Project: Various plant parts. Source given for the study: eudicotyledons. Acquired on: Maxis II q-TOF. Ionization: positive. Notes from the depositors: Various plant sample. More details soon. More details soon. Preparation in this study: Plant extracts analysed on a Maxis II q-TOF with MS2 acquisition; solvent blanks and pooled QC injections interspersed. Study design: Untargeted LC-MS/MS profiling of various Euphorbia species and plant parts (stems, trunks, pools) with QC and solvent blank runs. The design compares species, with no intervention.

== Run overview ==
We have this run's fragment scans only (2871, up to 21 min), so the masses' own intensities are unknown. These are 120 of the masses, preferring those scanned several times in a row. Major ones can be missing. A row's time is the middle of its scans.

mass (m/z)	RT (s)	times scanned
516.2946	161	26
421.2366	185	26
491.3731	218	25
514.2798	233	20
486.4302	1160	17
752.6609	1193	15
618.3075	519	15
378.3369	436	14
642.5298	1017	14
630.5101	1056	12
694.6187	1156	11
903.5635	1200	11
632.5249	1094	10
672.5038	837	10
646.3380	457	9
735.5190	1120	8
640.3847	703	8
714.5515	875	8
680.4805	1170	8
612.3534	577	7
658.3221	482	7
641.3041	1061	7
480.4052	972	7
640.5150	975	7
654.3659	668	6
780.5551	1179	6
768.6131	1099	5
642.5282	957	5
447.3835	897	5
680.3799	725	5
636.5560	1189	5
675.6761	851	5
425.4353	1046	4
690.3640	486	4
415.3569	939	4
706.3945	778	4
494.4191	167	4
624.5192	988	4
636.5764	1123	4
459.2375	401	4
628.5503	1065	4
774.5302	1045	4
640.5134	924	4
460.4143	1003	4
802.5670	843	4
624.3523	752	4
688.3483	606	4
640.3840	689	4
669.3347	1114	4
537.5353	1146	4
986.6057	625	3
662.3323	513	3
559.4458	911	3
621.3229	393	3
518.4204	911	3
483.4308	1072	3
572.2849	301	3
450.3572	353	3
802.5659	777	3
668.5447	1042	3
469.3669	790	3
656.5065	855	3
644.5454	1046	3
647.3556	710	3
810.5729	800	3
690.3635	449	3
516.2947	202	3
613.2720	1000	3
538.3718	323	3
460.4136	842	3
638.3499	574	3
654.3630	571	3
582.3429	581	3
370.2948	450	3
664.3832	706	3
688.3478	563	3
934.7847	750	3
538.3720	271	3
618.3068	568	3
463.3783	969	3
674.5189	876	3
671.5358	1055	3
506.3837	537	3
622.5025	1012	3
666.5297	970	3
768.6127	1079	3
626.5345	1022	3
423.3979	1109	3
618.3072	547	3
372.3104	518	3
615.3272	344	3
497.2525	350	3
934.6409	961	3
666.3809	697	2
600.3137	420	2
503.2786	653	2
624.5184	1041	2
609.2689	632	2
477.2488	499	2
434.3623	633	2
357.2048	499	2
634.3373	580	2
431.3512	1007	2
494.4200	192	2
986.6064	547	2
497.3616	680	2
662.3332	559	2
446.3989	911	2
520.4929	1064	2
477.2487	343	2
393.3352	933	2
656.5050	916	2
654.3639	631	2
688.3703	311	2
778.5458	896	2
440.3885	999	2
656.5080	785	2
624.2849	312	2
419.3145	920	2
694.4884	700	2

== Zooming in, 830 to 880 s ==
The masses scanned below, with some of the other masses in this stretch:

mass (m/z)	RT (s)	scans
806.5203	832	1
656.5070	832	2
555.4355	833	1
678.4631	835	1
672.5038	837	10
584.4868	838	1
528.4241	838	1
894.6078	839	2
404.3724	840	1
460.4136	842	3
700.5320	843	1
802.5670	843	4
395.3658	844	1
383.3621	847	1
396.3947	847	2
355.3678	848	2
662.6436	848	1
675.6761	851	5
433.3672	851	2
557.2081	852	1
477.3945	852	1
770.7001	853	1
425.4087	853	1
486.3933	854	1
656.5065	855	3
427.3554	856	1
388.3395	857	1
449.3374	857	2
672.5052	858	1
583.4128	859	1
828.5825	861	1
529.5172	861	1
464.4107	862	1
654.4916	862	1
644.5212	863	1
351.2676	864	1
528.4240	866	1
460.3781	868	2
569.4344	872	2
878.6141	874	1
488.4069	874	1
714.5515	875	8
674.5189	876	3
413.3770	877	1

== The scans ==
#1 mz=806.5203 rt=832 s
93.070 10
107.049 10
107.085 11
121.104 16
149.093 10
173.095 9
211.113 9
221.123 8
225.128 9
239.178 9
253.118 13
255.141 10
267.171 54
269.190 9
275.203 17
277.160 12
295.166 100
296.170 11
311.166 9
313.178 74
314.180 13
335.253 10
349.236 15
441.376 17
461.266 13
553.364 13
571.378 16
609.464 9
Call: Small ions: 107.085 C8H11+, 107.049 C7H7O+, 93.070 C7H9+.

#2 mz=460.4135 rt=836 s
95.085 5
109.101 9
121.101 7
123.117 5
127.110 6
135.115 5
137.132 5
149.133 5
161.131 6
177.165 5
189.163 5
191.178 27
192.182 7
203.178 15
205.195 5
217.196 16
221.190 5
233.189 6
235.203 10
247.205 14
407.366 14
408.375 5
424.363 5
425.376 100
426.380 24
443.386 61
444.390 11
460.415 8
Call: Assigned ions: 443.386 C30H51O2+, 425.376 C30H49O+, 191.178 C14H23+. Composition C30H54NO2+; not identified further.

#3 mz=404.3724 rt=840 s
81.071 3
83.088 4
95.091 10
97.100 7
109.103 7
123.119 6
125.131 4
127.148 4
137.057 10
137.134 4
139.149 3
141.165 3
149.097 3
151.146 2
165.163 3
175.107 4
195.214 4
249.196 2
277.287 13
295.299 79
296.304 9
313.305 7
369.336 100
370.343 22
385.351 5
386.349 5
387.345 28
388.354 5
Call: Likely formula C23H46O4 ([M+NH4]+, ion C23H50NO4+).

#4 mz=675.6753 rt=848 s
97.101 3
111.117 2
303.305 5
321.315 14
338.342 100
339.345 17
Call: Composition C44H87N2O2+; not identified further.

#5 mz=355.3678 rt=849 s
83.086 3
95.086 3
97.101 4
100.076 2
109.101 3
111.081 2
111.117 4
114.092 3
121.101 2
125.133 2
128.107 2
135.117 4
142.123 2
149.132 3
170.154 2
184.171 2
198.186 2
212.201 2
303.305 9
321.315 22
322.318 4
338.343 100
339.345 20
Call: Assigned ions: 338.343 C22H44NO+, 97.101 C7H13+. Ion formula probably C22H47N2O+.

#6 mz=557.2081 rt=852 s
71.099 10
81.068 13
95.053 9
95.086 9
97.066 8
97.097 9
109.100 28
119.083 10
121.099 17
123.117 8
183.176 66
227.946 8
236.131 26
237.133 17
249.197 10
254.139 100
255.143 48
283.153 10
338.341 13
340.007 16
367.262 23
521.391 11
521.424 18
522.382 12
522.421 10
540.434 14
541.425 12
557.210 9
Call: Small ions: 123.117 C9H15+, 95.086 C7H11+.

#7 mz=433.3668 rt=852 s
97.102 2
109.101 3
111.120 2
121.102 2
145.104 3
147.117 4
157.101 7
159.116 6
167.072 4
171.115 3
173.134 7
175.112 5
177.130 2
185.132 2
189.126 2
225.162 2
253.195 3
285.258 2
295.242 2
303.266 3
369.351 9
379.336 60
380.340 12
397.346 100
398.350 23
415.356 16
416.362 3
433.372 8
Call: Assigned ions: 415.356 C28H47O2+, 397.346 C28H45O+, 379.336 C28H43+, 369.351 C27H45+, 159.116 C12H15+, 157.101 C12H13+. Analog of cholestan-6-oxo-3,5-diol (LMST01010126) (CC(C)CCCC(C)C1CCC2C3CC(=O)C4(O)CC(O)CCC4(C)C3CCC12C); mass difference +14.0157, +CH2. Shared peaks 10, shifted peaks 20. Likely C28H48O3, observed as [M+H]+. The formula is firmer than the structure.

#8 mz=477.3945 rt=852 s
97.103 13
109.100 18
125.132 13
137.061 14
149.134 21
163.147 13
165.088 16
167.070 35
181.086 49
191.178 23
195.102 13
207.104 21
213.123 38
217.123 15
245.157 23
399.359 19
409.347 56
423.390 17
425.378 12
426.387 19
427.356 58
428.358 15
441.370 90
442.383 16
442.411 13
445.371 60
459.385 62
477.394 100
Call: Precursor loses H2O to 459.385. Small ions: 163.147 C12H19+, 125.132 C9H17+.

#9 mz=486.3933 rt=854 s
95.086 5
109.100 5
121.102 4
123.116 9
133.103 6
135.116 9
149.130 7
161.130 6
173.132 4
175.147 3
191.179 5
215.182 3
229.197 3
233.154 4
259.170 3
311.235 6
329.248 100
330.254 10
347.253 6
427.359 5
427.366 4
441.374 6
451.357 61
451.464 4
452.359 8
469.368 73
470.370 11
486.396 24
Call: Composition C31H52NO3+; not identified further.

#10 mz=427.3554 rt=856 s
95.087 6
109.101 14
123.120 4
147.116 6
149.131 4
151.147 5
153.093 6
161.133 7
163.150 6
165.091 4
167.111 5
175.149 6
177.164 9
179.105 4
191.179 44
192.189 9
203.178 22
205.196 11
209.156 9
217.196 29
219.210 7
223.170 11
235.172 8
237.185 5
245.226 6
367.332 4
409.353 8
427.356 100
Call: Composition C29H47O2+; not identified further.

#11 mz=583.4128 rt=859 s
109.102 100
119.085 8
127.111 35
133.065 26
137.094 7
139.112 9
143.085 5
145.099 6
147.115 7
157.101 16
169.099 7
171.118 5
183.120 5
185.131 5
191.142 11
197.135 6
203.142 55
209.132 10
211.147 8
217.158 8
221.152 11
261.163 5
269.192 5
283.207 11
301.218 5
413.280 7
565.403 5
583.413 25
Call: Fragment formulas: 203.142 C14H19O+, 133.065 C9H9O+, 127.111 C8H15O+, 109.102 C8H13+. Likely formula C40H54O3 ([M+H]+, ion C40H55O3+). Class: Prenol lipids.
Candidates for C40H54O3 [M+H]+, with the chance of each:
- CC(C#CC1=C(C)CC(O)CC1(C)C)=CC=CC(C)=CC=CC=C(C)C=CC=C(C)C=CC(=O)C1(C)CC(O)CC1(C)C (in silico): 0.10
- CC(C=CC=C(C)C=CC1=C(C)C(=O)CCC1(C)C)=CC=CC=C(C)C=CC=C(C)C=CC1C(C)C(=O)C(O)CC1(C)C: 0.06
- other: 0.84

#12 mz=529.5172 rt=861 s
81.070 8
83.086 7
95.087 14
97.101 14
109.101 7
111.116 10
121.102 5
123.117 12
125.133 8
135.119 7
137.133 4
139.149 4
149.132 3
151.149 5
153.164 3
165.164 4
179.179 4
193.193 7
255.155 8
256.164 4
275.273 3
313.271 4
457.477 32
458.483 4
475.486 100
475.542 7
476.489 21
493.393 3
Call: Composition C33H69O4+; not identified further.

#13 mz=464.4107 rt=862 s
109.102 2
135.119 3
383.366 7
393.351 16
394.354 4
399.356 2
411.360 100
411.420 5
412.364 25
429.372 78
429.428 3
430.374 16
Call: Likely formula C29H50O3 ([M+NH4]+, ion C29H54NO3+).

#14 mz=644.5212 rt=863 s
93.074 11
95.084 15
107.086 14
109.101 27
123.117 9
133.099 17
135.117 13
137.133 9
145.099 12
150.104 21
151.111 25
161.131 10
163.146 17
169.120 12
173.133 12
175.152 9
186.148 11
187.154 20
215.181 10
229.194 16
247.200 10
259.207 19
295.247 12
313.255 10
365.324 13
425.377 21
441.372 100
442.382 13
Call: Ion formula probably C40H70NO5+.

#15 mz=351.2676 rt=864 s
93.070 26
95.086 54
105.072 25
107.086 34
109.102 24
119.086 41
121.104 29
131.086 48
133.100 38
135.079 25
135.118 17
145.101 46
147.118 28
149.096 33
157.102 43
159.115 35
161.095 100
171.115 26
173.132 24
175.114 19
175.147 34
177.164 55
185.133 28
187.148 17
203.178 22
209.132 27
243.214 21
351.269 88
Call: Composition C25H35O+; not identified further.

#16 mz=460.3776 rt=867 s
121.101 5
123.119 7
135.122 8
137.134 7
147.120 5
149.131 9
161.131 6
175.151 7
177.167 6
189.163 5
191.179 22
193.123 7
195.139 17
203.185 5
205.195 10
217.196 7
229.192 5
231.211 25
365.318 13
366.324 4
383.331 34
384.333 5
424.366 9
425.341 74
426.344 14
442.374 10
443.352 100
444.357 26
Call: Peaks explained: 443.352 C29H47O3+, 425.341 C29H45O2+, 383.331 C27H43O+, 365.318 C27H41+, 231.211 C17H27+, 191.179 C14H23+. Ion formula probably C29H50NO3+.

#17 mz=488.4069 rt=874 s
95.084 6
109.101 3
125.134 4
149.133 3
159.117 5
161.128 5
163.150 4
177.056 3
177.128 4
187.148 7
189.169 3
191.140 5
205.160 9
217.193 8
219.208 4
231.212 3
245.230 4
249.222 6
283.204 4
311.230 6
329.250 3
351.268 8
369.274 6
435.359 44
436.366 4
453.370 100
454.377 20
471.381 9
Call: Fragments: 453.370 C31H49O2+, 435.359 C31H47O+. Likely formula C31H50O3 ([M+NH4]+, ion C31H54NO3+).

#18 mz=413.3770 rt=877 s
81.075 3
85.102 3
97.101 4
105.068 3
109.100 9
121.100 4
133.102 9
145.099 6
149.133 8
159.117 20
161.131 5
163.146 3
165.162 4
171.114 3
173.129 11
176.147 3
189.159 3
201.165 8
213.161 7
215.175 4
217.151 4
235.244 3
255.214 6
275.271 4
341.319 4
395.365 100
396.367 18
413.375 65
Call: Composition C29H49O+; not identified further.

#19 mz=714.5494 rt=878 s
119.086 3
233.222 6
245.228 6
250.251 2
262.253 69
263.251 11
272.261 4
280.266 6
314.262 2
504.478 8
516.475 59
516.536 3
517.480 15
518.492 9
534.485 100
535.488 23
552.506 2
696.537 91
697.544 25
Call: Fragment formulas: 696.537 C40H74NO8+, 534.485 C34H64NO3+. Likely formula C40H75NO9 ([M+H]+, ion C40H76NO9+).

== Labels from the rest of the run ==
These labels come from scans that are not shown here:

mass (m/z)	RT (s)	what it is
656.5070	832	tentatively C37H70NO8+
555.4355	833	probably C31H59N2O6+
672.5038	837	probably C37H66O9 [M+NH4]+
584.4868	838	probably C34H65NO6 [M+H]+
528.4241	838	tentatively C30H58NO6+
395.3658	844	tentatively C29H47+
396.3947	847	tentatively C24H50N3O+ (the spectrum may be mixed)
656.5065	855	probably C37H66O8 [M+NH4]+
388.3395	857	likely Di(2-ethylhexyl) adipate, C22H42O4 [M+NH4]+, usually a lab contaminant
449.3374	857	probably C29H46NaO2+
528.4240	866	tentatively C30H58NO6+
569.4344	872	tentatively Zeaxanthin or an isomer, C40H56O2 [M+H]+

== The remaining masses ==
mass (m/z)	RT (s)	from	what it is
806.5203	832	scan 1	no label
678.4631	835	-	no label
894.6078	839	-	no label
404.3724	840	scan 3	probably C23H46O4 [M+NH4]+
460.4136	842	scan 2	C30H54NO2+
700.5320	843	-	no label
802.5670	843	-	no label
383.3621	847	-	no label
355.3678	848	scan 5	tentatively C22H47N2O+
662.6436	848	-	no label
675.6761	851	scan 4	C44H87N2O2+
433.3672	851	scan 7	probably C28H48O3 [M+H]+
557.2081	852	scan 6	no label
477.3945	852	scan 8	no label
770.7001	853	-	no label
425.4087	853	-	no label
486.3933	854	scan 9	C31H52NO3+
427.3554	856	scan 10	C29H47O2+
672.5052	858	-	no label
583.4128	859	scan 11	probably C40H54O3 [M+H]+
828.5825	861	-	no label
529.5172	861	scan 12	C33H69O4+
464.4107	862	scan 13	probably C29H50O3 [M+NH4]+
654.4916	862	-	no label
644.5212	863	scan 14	tentatively C40H70NO5+
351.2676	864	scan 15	C25H35O+
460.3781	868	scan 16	tentatively C29H50NO3+
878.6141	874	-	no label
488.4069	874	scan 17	probably C31H50O3 [M+NH4]+
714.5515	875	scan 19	probably C40H75NO9 [M+H]+
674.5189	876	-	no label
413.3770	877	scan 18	C29H49O+